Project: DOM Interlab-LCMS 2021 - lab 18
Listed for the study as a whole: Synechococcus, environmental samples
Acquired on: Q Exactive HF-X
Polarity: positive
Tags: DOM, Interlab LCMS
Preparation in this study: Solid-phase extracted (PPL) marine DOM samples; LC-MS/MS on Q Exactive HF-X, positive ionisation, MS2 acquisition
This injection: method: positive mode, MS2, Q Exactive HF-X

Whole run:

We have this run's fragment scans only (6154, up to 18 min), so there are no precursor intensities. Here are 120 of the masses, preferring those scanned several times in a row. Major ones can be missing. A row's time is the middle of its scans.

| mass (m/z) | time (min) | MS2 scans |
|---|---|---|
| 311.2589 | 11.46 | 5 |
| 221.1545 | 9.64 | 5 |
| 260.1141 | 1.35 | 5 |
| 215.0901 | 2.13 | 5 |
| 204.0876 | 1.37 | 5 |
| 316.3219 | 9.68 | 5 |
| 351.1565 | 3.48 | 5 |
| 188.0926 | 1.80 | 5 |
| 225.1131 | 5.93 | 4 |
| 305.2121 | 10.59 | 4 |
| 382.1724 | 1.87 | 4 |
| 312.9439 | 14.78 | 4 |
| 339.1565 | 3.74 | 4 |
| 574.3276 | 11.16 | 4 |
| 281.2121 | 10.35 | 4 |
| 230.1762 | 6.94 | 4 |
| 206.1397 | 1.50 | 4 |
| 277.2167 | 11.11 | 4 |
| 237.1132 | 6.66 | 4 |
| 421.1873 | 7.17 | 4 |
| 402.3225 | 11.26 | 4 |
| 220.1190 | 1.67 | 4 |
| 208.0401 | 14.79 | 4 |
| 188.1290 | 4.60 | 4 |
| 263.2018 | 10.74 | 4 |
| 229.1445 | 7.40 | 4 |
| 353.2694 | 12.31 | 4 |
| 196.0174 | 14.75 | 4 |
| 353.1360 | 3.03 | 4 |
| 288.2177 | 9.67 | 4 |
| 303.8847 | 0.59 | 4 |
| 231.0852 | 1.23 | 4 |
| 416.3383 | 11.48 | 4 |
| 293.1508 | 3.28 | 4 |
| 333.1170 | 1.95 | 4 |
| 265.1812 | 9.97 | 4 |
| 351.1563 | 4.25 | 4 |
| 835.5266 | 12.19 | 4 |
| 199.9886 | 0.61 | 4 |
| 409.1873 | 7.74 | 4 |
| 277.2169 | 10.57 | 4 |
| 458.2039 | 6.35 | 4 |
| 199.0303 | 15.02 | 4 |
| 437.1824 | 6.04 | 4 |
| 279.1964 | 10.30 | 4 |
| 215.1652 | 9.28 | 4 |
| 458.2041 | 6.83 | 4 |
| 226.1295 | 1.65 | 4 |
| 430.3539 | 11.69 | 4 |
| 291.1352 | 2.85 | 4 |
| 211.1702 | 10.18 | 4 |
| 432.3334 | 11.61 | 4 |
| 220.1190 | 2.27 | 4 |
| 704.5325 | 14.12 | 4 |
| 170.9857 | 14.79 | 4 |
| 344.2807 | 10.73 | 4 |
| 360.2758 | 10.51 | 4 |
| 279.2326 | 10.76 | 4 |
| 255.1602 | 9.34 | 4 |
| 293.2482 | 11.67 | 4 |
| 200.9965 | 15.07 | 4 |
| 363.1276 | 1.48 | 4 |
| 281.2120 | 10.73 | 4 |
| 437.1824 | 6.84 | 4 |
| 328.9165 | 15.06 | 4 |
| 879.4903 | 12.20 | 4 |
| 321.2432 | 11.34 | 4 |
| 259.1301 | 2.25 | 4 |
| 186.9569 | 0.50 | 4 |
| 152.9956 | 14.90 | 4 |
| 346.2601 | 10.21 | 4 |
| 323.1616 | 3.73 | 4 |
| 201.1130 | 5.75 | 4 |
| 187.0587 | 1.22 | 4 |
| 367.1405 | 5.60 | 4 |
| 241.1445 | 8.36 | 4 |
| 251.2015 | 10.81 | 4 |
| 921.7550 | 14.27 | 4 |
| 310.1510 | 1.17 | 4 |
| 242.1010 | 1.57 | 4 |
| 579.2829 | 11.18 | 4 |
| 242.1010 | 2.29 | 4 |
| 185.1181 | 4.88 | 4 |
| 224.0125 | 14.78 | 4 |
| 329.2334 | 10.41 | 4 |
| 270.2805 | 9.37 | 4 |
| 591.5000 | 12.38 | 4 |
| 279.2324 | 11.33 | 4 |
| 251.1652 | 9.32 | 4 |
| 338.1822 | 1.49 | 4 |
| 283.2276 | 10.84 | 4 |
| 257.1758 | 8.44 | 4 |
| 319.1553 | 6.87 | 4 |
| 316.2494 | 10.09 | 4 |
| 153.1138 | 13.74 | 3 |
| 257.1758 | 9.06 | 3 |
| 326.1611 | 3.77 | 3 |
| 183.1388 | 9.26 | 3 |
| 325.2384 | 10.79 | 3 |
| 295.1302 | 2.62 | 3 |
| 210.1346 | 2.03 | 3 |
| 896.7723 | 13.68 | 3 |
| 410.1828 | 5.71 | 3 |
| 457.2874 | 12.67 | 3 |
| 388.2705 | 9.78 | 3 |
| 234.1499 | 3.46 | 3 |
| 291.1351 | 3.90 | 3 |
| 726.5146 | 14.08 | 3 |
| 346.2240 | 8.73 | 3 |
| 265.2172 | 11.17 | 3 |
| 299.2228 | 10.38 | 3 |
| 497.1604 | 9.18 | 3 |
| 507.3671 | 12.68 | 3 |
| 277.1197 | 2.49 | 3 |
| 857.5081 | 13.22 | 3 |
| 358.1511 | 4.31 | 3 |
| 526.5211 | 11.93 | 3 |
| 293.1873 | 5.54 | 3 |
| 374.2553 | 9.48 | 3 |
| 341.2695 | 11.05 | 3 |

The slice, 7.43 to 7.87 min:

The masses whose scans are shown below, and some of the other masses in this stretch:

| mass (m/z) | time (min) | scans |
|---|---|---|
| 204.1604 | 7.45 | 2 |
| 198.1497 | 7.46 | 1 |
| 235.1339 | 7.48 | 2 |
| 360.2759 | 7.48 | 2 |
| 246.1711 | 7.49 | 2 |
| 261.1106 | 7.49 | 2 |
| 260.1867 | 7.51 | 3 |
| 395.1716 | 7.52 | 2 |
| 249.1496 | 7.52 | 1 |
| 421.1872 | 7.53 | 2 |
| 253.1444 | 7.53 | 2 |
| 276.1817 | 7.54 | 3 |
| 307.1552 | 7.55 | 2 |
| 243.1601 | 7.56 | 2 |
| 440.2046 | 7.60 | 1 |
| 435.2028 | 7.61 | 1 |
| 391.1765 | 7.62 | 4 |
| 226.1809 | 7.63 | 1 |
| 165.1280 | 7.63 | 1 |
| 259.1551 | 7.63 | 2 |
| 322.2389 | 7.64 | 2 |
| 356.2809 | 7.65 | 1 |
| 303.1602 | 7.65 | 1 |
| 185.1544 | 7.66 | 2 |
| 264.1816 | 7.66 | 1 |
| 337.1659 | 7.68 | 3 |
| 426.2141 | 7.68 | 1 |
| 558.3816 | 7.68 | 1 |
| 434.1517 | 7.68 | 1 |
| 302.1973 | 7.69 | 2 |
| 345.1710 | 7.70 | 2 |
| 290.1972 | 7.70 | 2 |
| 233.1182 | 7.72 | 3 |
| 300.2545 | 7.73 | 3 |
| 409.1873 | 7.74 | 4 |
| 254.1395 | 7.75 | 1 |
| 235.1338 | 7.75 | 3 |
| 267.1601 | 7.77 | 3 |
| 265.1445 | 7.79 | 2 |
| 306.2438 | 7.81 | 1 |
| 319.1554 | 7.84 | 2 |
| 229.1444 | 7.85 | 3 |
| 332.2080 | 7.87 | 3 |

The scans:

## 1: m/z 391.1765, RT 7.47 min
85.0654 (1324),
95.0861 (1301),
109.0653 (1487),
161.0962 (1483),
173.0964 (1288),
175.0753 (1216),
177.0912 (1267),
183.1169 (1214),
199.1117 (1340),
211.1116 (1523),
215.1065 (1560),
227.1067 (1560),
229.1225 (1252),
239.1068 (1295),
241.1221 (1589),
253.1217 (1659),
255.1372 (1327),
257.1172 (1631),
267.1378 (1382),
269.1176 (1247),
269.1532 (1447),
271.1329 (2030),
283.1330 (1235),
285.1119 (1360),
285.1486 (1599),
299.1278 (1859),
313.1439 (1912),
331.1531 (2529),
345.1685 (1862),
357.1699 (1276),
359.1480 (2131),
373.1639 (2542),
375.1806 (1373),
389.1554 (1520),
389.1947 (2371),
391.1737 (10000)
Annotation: Likely formula C21H26O7 ([M+H]+, ion C21H27O7+). Confidence 1.00.
Peak assignments: 85.0654 = C5H9O+; 95.0861 = C7H11+; 109.0653 = C7H9O+; 161.0962 = C11H13O+; 173.0964 = C12H13O+; 175.0753 = C11H11O2+; 177.0912 = C11H13O2+; 183.1169 = C14H15+; 199.1117 = C14H15O+ loss of C7H12O6; 211.1116 = C15H15O+ loss of C6H12O6; 215.1065 = C14H15O2+ loss of C7H12O5; 227.1067 = C15H15O2+ loss of C6H12O5; 229.1225 = C15H17O2+ loss of C6H10O5; 239.1068 = C16H15O2+ loss of C5H12O5; 241.1221 = C16H17O2+ loss of C5H10O5; 253.1217 = C17H17O2+ loss of C4H10O5; 255.1372 = C17H19O2+ loss of C4H8O5; 257.1172 = C16H17O3+ loss of C5H10O4; 267.1378 = C18H19O2+ loss of C3H8O5; 269.1176 = C17H17O3+ loss of C4H10O4; 269.1532 = C18H21O2+ loss of C3H6O5; 271.1329 = C17H19O3+ loss of C4H8O4; 283.1330 = C18H19O3+ loss of C3H8O4; 285.1119 = C17H17O4+ loss of C4H10O3; 285.1486 = C18H21O3+ loss of C3H6O4; 299.1278 = C18H19O4+ loss of C3H8O3; 313.1439 = C19H21O4+ loss of C2H6O3; 331.1531 = C19H23O5+ loss of C2H4O2; 345.1685 = C20H25O5+ loss of CH2O2; 359.1480 = C20H23O6+ loss of CH4O; 373.1639 = C21H25O6+ loss of H2O; 391.1737 = precursor
Chance of each structure for C21H26O7 [M+H]+: Salvinorin B, COC(=O)C1CC(O)C(=O)C2C1(C)CCC1C(=O)OC(c3ccoc3)CC12C 39%; COC1=CC(O)C2CC3OC(=O)CC4C(C)=C(OC)C(=O)C(C2(C)C1=O)C34C 10%; COC1=CCC2CC3OC(=O)CC4(O)C(C)=C(OC)C(=O)C(C2(C)C1=O)C34C (in silico) 3%; other 48%

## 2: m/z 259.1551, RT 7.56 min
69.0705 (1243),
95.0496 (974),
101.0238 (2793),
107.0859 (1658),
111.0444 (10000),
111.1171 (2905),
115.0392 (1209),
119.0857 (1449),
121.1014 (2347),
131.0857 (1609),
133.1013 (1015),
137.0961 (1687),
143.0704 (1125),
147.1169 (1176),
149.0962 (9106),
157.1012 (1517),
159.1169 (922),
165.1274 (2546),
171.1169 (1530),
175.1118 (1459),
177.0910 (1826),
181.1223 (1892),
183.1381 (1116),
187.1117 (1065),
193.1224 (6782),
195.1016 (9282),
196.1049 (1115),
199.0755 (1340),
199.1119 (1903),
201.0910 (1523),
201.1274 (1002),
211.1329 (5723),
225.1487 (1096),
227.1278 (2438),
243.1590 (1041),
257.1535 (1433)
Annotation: Likely formula C13H22O5 ([M+H]+, ion C13H23O5+). Confidence 0.87.
Peak assignments: 69.0705 = C5H9+ loss of C8H14O5; 95.0496 = C6H7O+ loss of C7H16O4; 101.0238 = C4H5O3+ loss of C9H18O2; 107.0859 = C8H11+ loss of C5H12O5; 111.0444 = C6H7O2+ loss of C7H16O3; 111.1171 = C8H15+ loss of C5H8O5; 115.0392 = C5H7O3+ loss of C8H16O2; 119.0857 = C9H11+; 131.0857 = C10H11+; 133.1013 = C10H13+; 137.0961 = C9H13O+ loss of C4H10O4; 143.0704 = C7H11O3+ loss of C6H12O2; 147.1169 = C11H15+; 149.0962 = C10H13O+; 157.1012 = C12H13+; 159.1169 = C12H15+; 165.1274 = C11H17O+ loss of C2H6O4; 175.1118 = C12H15O+; 177.0910 = C11H13O2+; 181.1223 = C11H17O2+ loss of C2H6O3; 183.1381 = C11H19O2+ loss of C2H4O3; 187.1117 = C13H15O+; 193.1224 = C12H17O2+; 195.1016 = C11H15O3+; 211.1329 = C12H19O3+ loss of CH4O2; 227.1278 = C12H19O4+ loss of CH4O

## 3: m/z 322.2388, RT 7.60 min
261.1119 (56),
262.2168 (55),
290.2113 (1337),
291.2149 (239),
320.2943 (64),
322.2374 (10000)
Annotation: Likely formula C19H31NO3 ([M+H]+, ion C19H32NO3+). Confidence 0.98.
Peak assignments: 262.2168 = C17H28NO+ loss of C2H4O2; 290.2113 = C18H28NO2+ loss of CH4O; 322.2374 = precursor

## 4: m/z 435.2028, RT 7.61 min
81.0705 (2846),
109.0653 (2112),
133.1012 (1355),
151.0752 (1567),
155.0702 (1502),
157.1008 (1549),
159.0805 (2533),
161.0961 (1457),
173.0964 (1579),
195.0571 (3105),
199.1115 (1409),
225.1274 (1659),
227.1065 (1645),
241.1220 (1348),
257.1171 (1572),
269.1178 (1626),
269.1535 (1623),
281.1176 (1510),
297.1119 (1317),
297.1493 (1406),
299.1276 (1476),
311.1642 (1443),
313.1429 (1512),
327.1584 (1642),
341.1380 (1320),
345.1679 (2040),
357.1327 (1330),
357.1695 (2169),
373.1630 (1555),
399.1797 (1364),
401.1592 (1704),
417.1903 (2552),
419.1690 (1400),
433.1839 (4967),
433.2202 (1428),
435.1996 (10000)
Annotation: Tentative composition C23H31O8+. Confidence 0.72.
Peak assignments: 81.0705 = C6H9+; 109.0653 = C7H9O+; 133.1012 = C10H13+; 151.0752 = C9H11O2+; 155.0702 = C8H11O3+; 157.1008 = C12H13+; 159.0805 = C11H11O+; 161.0961 = C11H13O+; 173.0964 = C12H13O+; 199.1115 = C14H15O+; 225.1274 = C16H17O+; 227.1065 = C15H15O2+; 241.1220 = C16H17O2+ loss of C7H14O6; 257.1171 = C16H17O3+ loss of C7H14O5; 269.1178 = C17H17O3+ loss of C6H14O5; 269.1535 = C18H21O2+ loss of C5H10O6; 297.1493 = C19H21O3+ loss of C4H10O5; 299.1276 = C18H19O4+ loss of C5H12O4; 311.1642 = C20H23O3+ loss of C3H8O5; 313.1429 = C19H21O4+ loss of C4H10O4; 327.1584 = C20H23O4+ loss of C3H8O4; 341.1380 = C20H21O5+; 357.1327 = C20H21O6+; 357.1695 = C21H25O5+ loss of C2H6O3; 399.1797 = C23H27O6+ loss of 2 H2O; 401.1592 = C22H25O7+; 417.1903 = C23H29O7+ loss of H2O; 419.1690 = C22H27O8+ loss of CH4; 435.1996 = precursor
Chance of each structure for C23H30O8 [M+H]+: Salvinorin B methoxymethyl ether, COCOC1CC(C(=O)OC)C2(C)CCC3C(=O)OC(c4ccoc4)CC3(C)C2C1=O 20%; COC(=O)C1CC(OC(C)=O)C(=O)C2C1(C)CCC1C(O)OC(c3ccoc3)CC12C 3%; other 77%

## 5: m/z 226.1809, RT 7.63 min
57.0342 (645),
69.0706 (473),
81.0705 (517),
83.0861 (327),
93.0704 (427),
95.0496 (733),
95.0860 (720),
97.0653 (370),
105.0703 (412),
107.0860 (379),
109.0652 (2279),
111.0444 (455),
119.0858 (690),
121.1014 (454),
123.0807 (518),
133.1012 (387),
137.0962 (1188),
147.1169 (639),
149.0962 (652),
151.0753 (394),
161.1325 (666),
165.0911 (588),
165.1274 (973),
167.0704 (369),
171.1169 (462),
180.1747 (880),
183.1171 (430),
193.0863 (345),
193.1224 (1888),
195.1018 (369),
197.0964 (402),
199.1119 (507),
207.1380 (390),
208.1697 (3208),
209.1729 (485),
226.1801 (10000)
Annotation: The ion is C13H24NO2+. Confidence 1.00.
Peak assignments: 57.0342 = C3H5O+ loss of C10H19NO; 69.0706 = C5H9+ loss of C8H15NO2; 81.0705 = C6H9+ loss of C7H15NO2; 83.0861 = C6H11+ loss of C7H13NO2; 93.0704 = C7H9+ loss of C6H15NO2; 95.0496 = C6H7O+ loss of C7H17NO; 95.0860 = C7H11+ loss of C6H13NO2; 97.0653 = C6H9O+ loss of C7H15NO; 105.0703 = C8H9+; 107.0860 = C8H11+ loss of C5H13NO2; 109.0652 = C7H9O+ loss of C6H15NO; 111.0444 = C6H7O2+ loss of C7H17N; 119.0858 = C9H11+; 123.0807 = C8H11O+ loss of C5H13NO; 133.1012 = C10H13+; 137.0962 = C9H13O+ loss of C4H11NO; 147.1169 = C11H15+; 149.0962 = C10H13O+; 161.1325 = C12H17+; 165.1274 = C11H17O+ loss of C2H7NO; 180.1747 = C12H22N+ loss of CH2O2; 208.1697 = C13H22NO+ loss of H2O; 226.1801 = precursor

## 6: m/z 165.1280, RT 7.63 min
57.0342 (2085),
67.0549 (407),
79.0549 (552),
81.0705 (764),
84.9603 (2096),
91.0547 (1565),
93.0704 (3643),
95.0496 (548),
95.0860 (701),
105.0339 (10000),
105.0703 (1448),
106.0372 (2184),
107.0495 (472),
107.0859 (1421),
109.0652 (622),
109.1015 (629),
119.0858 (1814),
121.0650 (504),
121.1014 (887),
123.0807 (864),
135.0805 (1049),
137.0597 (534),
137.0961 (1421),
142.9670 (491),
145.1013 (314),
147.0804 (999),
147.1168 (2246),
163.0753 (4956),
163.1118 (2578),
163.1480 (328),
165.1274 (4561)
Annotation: Likely formula C11H16O ([M+H]+, ion C11H17O+).

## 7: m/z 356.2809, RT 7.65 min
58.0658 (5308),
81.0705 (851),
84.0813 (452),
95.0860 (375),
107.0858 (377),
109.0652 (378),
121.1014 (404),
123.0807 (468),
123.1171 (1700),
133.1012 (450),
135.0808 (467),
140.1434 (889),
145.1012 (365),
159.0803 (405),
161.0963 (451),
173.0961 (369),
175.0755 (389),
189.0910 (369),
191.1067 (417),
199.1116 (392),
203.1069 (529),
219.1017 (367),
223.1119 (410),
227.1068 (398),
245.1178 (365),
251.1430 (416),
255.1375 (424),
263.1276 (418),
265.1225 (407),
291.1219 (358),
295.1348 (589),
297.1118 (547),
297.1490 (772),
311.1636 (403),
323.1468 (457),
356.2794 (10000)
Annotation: The ion is C20H38NO4+. Confidence 0.94.
Peak assignments: 58.0658 = C3H8N+; 81.0705 = C6H9+; 84.0813 = C5H10N+; 95.0860 = C7H11+; 107.0858 = C8H11+; 109.0652 = C7H9O+; 123.0807 = C8H11O+; 123.1171 = C9H15+; 133.1012 = C10H13+; 135.0808 = C9H11O+; 140.1434 = C9H18N+; 145.1012 = C11H13+; 159.0803 = C11H11O+; 161.0963 = C11H13O+; 173.0961 = C12H13O+; 175.0755 = C11H11O2+; 189.0910 = C12H13O2+; 191.1067 = C12H15O2+; 356.2794 = precursor

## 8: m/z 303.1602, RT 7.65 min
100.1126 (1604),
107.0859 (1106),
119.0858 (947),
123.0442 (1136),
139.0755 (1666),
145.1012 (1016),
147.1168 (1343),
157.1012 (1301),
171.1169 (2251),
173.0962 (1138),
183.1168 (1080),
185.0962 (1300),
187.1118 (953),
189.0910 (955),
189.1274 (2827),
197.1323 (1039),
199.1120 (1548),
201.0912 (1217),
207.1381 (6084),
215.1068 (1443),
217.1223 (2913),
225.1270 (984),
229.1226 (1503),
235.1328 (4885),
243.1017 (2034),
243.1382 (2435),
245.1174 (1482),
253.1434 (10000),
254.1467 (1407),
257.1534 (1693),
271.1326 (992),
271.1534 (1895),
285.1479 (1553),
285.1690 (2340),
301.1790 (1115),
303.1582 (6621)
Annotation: The ion is C18H23O4+. Confidence 0.97.
Peak assignments: 107.0859 = C8H11+ loss of C10H12O4; 119.0858 = C9H11+ loss of C9H12O4; 123.0442 = C7H7O2+ loss of C11H16O2; 139.0755 = C8H11O2+ loss of C10H12O2; 145.1012 = C11H13+ loss of C7H10O4; 147.1168 = C11H15+ loss of C7H8O4; 157.1012 = C12H13+ loss of C6H10O4; 171.1169 = C13H15+ loss of C5H8O4; 173.0962 = C12H13O+ loss of C6H10O3; 183.1168 = C14H15+ loss of C4H8O4; 185.0962 = C13H13O+ loss of C5H10O3; 187.1118 = C13H15O+ loss of C5H8O3; 189.0910 = C12H13O2+ loss of C6H10O2; 189.1274 = C13H17O+ loss of C5H6O3; 197.1323 = C15H17+ loss of C3H6O4; 199.1120 = C14H15O+ loss of C4H8O3; 201.0912 = C13H13O2+ loss of C5H10O2; 207.1381 = C13H19O2+ loss of C5H4O2; 215.1068 = C14H15O2+ loss of C4H8O2; 217.1223 = C14H17O2+ loss of C4H6O2; 225.1270 = C16H17O+ loss of C2H6O3; 229.1226 = C15H17O2+ loss of C3H6O2; 235.1328 = C14H19O3+ loss of C4H4O; 243.1017 = C15H15O3+ loss of C3H8O; 243.1382 = C16H19O2+ loss of C2H4O2; 245.1174 = C15H17O3+ loss of C3H6O; 253.1434 = C14H21O4+ loss of C4H2; 257.1534 = C17H21O2+ loss of CH2O2; 271.1326 = C17H19O3+ loss of CH4O; 285.1479 = C18H21O3+ loss of H2O; 303.1582 = precursor

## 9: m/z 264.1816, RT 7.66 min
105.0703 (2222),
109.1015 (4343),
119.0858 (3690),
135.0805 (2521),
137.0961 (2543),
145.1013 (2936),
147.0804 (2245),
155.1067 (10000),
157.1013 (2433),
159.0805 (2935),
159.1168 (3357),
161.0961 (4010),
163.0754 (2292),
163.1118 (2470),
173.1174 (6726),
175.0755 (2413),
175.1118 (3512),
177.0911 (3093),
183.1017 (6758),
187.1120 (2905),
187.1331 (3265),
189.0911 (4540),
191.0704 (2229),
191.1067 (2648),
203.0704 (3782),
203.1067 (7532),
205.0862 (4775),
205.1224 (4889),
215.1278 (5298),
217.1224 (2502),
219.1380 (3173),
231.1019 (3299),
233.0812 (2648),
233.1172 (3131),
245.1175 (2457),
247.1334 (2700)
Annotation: Likely formula C12H22O5 ([M+NH4]+, ion C12H26NO5+).

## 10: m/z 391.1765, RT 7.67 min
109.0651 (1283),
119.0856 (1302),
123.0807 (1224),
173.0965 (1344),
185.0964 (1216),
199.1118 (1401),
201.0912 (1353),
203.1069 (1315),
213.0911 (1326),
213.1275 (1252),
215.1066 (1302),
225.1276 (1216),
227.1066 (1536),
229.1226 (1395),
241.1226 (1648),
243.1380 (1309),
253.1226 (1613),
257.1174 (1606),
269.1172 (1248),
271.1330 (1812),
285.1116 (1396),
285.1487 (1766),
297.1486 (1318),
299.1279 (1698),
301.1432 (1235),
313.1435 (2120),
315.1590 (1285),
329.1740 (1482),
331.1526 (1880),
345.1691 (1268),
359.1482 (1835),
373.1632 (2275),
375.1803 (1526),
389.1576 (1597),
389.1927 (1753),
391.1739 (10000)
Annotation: Tentatively Salvinorin B, COC(=O)C1CC(O)C(=O)C2C1(C)CCC1C(=O)OC(c3ccoc3)CC12C or a related isomer (C21H26O7, [M+H]+). Confidence 0.52.
Peak assignments: 109.0651 = C7H9O+; 119.0856 = C9H11+; 123.0807 = C8H11O+; 173.0965 = C12H13O+; 185.0964 = C13H13O+; 199.1118 = C14H15O+ loss of C7H12O6; 201.0912 = C13H13O2+ loss of C8H14O5; 203.1069 = C13H15O2+ loss of C8H12O5; 213.0911 = C14H13O2+ loss of C7H14O5; 213.1275 = C15H17O+ loss of C6H10O6; 215.1066 = C14H15O2+ loss of C7H12O5; 225.1276 = C16H17O+ loss of C5H10O6; 227.1066 = C15H15O2+ loss of C6H12O5; 229.1226 = C15H17O2+ loss of C6H10O5; 241.1226 = C16H17O2+ loss of C5H10O5; 243.1380 = C16H19O2+ loss of C5H8O5; 253.1226 = C17H17O2+ loss of C4H10O5; 257.1174 = C16H17O3+ loss of C5H10O4; 269.1172 = C17H17O3+ loss of C4H10O4; 271.1330 = C17H19O3+ loss of C4H8O4; 285.1116 = C17H17O4+ loss of C4H10O3; 285.1487 = C18H21O3+ loss of C3H6O4; 297.1486 = C19H21O3+ loss of C2H6O4; 299.1279 = C18H19O4+ loss of C3H8O3; 301.1432 = C18H21O4+ loss of C3H6O3; 313.1435 = C19H21O4+ loss of C2H6O3; 315.1590 = C19H23O4+ loss of C2H4O3; 329.1740 = C20H25O4+ loss of CH2O3; 345.1691 = C20H25O5+ loss of CH2O2; 359.1482 = C20H23O6+ loss of CH4O; 373.1632 = C21H25O6+ loss of H2O; 391.1739 = precursor
Chance of each structure for C21H26O7 [M+H]+: Salvinorin B, COC(=O)C1CC(O)C(=O)C2C1(C)CCC1C(=O)OC(c3ccoc3)CC12C 35%; COC1=CC(O)C2CC3OC(=O)CC4C(C)=C(OC)C(=O)C(C2(C)C1=O)C34C 6%; other 59%

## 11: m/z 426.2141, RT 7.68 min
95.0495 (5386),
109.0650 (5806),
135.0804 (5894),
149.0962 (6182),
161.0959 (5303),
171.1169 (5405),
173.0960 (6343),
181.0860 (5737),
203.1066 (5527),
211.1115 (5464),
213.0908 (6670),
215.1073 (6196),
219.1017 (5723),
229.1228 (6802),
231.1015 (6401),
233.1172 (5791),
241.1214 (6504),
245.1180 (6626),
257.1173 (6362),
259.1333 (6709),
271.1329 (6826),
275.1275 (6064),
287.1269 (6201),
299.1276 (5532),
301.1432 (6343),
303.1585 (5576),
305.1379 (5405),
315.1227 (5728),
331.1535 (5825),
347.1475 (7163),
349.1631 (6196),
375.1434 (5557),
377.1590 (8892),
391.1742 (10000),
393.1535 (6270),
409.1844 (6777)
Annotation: Tentative composition C21H32NO8+. Confidence 0.58.
Peak assignments: 95.0495 = C6H7O+; 109.0650 = C7H9O+; 135.0804 = C9H11O+; 149.0962 = C10H13O+; 161.0959 = C11H13O+; 171.1169 = C13H15+; 173.0960 = C12H13O+; 181.0860 = C10H13O3+; 203.1066 = C13H15O2+; 211.1115 = C15H15O+; 213.0908 = C14H13O2+; 215.1073 = C14H15O2+; 219.1017 = C13H15O3+; 229.1228 = C15H17O2+ loss of C6H15NO6; 231.1015 = C14H15O3+ loss of C7H17NO5; 233.1172 = C14H17O3+ loss of C7H15NO5; 245.1180 = C15H17O3+ loss of C6H15NO5; 259.1333 = C16H19O3+ loss of C5H13NO5; 275.1275 = C16H19O4+ loss of C5H13NO4; 299.1276 = C18H19O4+; 301.1432 = C18H21O4+; 303.1585 = C18H23O4+ loss of C3H9NO4; 305.1379 = C17H21O5+ loss of C4H11NO3; 315.1227 = C18H19O5+; 331.1535 = C19H23O5+; 377.1590 = C20H25O7+; 391.1742 = C21H27O7+ loss of H2O + NH3; 409.1844 = C21H29O8+ loss of NH3

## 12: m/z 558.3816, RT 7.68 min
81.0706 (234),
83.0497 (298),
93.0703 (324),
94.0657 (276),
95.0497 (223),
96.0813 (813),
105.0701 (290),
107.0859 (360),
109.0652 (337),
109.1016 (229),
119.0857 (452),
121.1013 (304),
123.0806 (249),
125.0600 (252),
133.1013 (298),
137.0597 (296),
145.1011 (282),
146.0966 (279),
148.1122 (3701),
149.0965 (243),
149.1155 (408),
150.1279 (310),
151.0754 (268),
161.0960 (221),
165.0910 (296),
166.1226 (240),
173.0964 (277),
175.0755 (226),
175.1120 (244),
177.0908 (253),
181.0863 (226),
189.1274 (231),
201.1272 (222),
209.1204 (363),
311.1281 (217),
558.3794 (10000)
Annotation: Tentative composition C33H52NO6+. Confidence 0.58.
Peak assignments: 81.0706 = C6H9+; 83.0497 = C5H7O+; 93.0703 = C7H9+; 94.0657 = C6H8N+; 95.0497 = C6H7O+; 96.0813 = C6H10N+; 105.0701 = C8H9+; 107.0859 = C8H11+; 109.0652 = C7H9O+; 109.1016 = C8H13+; 119.0857 = C9H11+; 123.0806 = C8H11O+; 125.0600 = C7H9O2+; 133.1013 = C10H13+; 137.0597 = C8H9O2+; 145.1011 = C11H13+; 146.0966 = C10H12N+; 148.1122 = C10H14N+; 149.0965 = C10H13O+; 150.1279 = C10H16N+; 151.0754 = C9H11O2+; 161.0960 = C11H13O+; 165.0910 = C10H13O2+; 166.1226 = C10H16NO+; 173.0964 = C12H13O+; 175.0755 = C11H11O2+; 175.1120 = C12H15O+; 177.0908 = C11H13O2+; 181.0863 = C10H13O3+; 189.1274 = C13H17O+; 201.1272 = C14H17O+; 558.3794 = precursor

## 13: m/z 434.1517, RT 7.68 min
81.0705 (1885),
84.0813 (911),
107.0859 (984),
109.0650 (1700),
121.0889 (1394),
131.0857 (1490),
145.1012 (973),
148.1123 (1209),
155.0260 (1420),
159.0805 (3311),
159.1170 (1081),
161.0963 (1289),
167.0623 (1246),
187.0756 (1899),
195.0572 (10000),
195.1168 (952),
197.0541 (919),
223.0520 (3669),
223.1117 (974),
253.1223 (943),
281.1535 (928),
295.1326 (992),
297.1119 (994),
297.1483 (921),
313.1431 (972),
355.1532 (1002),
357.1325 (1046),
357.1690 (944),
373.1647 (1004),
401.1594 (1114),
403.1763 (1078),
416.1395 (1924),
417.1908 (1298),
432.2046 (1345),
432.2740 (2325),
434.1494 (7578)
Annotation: Candidate ion formulas, none certain: C18H30NO7P2+, score 0.28. Neutral losses: H2O to 416.1395. Fragments with one fitting formula: 159.1170 C12H15+, 148.1123 C10H14N+, 145.1012 C11H13+, 131.0857 C10H11+, 107.0859 C8H11+, 84.0813 C5H10N+, 81.0705 C6H9+.

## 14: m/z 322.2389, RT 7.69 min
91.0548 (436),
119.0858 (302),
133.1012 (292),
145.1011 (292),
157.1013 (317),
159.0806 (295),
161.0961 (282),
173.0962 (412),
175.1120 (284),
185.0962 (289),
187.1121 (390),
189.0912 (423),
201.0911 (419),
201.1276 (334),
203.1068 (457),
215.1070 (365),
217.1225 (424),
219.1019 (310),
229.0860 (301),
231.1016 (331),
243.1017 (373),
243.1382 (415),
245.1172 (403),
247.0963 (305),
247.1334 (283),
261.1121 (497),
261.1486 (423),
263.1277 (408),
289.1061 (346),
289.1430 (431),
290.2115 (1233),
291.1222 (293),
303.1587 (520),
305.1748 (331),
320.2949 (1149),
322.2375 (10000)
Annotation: Tentative composition C19H32NO3+.

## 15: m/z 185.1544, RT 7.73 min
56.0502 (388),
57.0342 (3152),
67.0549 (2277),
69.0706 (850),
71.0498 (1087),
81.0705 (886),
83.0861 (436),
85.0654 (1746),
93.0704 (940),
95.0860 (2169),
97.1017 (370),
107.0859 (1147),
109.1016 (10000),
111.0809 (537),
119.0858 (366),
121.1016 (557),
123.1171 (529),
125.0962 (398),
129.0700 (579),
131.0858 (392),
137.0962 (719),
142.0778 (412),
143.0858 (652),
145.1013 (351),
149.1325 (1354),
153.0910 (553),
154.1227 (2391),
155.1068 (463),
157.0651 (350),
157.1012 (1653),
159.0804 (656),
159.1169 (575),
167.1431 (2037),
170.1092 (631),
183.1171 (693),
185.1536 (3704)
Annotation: Likely formula C11H20O2 ([M+H]+, ion C11H21O2+). Confidence 0.89.
Peak assignments: 57.0342 = C3H5O+ loss of C8H16O; 67.0549 = C5H7+ loss of C6H14O2; 69.0706 = C5H9+ loss of C6H12O2; 71.0498 = C4H7O+ loss of C7H14O; 81.0705 = C6H9+ loss of C5H12O2; 83.0861 = C6H11+ loss of C5H10O2; 85.0654 = C5H9O+ loss of C6H12O; 93.0704 = C7H9+; 95.0860 = C7H11+ loss of C4H10O2; 107.0859 = C8H11+; 109.1016 = C8H13+ loss of C3H8O2; 111.0809 = C7H11O+ loss of C4H10O; 123.1171 = C9H15+ loss of C2H6O2; 137.0962 = C9H13O+; 149.1325 = C11H17+ loss of 2 H2O; 155.1068 = C9H15O2+ loss of C2H6; 167.1431 = C11H19O+ loss of H2O; 185.1536 = precursor

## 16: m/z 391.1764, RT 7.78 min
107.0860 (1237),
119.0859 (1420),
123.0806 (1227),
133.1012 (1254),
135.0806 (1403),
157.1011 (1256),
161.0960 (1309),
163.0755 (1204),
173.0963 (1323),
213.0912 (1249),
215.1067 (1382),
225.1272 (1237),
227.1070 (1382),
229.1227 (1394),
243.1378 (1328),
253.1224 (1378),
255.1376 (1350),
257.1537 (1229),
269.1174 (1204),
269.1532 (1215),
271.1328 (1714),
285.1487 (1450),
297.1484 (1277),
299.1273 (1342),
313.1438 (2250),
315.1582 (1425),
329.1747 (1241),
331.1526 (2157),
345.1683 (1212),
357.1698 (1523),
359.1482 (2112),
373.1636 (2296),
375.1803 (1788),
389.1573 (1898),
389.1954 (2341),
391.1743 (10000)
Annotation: Likely formula C21H26O7 ([M+H]+, ion C21H27O7+). Confidence 1.00.
Peak assignments: 107.0860 = C8H11+; 119.0859 = C9H11+; 123.0806 = C8H11O+; 133.1012 = C10H13+; 135.0806 = C9H11O+; 157.1011 = C12H13+; 161.0960 = C11H13O+; 163.0755 = C10H11O2+; 173.0963 = C12H13O+; 213.0912 = C14H13O2+ loss of C7H14O5; 215.1067 = C14H15O2+ loss of C7H12O5; 225.1272 = C16H17O+ loss of C5H10O6; 227.1070 = C15H15O2+ loss of C6H12O5; 229.1227 = C15H17O2+ loss of C6H10O5; 243.1378 = C16H19O2+ loss of C5H8O5; 253.1224 = C17H17O2+ loss of C4H10O5; 255.1376 = C17H19O2+ loss of C4H8O5; 257.1537 = C17H21O2+ loss of C4H6O5; 269.1174 = C17H17O3+ loss of C4H10O4; 269.1532 = C18H21O2+ loss of C3H6O5; 271.1328 = C17H19O3+ loss of C4H8O4; 285.1487 = C18H21O3+ loss of C3H6O4; 297.1484 = C19H21O3+ loss of C2H6O4; 299.1273 = C18H19O4+ loss of C3H8O3; 313.1438 = C19H21O4+ loss of C2H6O3; 315.1582 = C19H23O4+ loss of C2H4O3; 329.1747 = C20H25O4+ loss of CH2O3; 359.1482 = C20H23O6+ loss of CH4O; 373.1636 = C21H25O6+ loss of H2O; 391.1743 = precursor
Chance of each structure for C21H26O7 [M+H]+: Salvinorin B, COC(=O)C1CC(O)C(=O)C2C1(C)CCC1C(=O)OC(c3ccoc3)CC12C 39%; other 61%

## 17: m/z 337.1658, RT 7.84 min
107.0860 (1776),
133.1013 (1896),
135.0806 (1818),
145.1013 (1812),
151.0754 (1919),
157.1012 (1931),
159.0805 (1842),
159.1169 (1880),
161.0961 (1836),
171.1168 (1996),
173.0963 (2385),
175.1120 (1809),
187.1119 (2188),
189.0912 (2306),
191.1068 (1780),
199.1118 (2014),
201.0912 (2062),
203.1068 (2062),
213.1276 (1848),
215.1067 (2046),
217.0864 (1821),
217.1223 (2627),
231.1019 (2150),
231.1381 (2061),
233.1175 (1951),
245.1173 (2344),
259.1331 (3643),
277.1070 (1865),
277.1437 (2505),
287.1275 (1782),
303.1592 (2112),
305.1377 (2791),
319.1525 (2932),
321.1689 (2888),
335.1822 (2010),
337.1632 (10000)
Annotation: The ion is C18H25O6+. Confidence 0.98.
Peak assignments: 107.0860 = C8H11+; 133.1013 = C10H13+; 135.0806 = C9H11O+; 145.1013 = C11H13+ loss of C7H12O6; 151.0754 = C9H11O2+ loss of C9H14O4; 157.1012 = C12H13+ loss of C6H12O6; 159.0805 = C11H11O+ loss of C7H14O5; 159.1169 = C12H15+ loss of C6H10O6; 161.0961 = C11H13O+ loss of C7H12O5; 171.1168 = C13H15+ loss of C5H10O6; 173.0963 = C12H13O+ loss of C6H12O5; 175.1120 = C12H15O+ loss of C6H10O5; 187.1119 = C13H15O+ loss of C5H10O5; 189.0912 = C12H13O2+ loss of C6H12O4; 191.1068 = C12H15O2+ loss of C6H10O4; 199.1118 = C14H15O+ loss of C4H10O5; 201.0912 = C13H13O2+ loss of C5H12O4; 203.1068 = C13H15O2+ loss of C5H10O4; 213.1276 = C15H17O+ loss of C3H8O5; 215.1067 = C14H15O2+ loss of C4H10O4; 217.0864 = C13H13O3+ loss of C5H12O3; 217.1223 = C14H17O2+ loss of C4H8O4; 231.1019 = C14H15O3+ loss of C4H10O3; 231.1381 = C15H19O2+ loss of C3H6O4; 233.1175 = C14H17O3+ loss of C4H8O3; 245.1173 = C15H17O3+ loss of C3H8O3; 259.1331 = C16H19O3+ loss of C2H6O3; 277.1070 = C15H17O5+ loss of C3H8O; 277.1437 = C16H21O4+ loss of C2H4O2; 287.1275 = C17H19O4+; 305.1377 = C17H21O5+ loss of CH4O; 337.1632 = precursor

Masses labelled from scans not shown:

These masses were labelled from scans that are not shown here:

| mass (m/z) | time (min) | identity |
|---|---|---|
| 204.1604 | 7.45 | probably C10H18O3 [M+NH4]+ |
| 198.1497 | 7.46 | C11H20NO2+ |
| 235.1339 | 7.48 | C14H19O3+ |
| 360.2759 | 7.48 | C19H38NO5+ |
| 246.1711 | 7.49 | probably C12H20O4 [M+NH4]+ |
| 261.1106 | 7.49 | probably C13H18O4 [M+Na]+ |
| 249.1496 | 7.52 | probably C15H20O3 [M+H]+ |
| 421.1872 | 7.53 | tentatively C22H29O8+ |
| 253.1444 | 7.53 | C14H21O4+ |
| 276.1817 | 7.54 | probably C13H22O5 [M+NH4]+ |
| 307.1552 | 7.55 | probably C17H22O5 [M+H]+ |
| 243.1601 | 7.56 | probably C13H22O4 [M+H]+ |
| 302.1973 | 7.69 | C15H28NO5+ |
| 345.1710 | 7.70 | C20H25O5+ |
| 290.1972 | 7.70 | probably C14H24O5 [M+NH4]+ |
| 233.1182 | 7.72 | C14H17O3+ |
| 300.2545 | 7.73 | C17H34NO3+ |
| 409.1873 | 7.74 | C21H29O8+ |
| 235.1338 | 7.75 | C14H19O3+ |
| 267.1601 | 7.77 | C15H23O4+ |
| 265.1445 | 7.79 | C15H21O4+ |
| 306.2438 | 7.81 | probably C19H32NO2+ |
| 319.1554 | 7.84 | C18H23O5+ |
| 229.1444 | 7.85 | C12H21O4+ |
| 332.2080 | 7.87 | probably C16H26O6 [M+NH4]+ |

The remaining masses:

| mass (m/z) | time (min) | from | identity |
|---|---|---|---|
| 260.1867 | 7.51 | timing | probably [M+NH4]+ of the molecule that gives 243.1601 (C13H22O4) |
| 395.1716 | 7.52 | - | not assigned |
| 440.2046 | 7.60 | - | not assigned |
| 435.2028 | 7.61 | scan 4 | tentatively C23H31O8+ |
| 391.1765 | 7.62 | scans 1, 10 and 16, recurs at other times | tentatively Salvinorin B or an isomer, C21H26O7 [M+H]+ (perhaps background, or a peak's tail) |
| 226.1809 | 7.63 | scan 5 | C13H24NO2+ |
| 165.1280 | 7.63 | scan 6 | probably C11H16O [M+H]+ |
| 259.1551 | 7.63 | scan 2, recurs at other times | probably C13H22O5 [M+H]+ (perhaps background, or a peak's tail) |
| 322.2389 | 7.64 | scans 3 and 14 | probably C19H31NO3 [M+H]+ |
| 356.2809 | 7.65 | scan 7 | C20H38NO4+ |
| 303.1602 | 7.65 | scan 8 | C18H23O4+ |
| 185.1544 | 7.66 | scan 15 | probably C11H20O2 [M+H]+ |
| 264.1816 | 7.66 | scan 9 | probably C12H22O5 [M+NH4]+ |
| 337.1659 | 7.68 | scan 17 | C18H25O6+ |
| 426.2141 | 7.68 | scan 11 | tentatively C21H32NO8+ |
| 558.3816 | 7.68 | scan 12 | tentatively C33H52NO6+ |
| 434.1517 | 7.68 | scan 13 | not assigned |
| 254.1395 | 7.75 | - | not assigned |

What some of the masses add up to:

- At 7.56 min, 2 masses probably come from one molecule, C13H22O4: 243.1601 [M+H]+ and 260.1867 [M+NH4]+.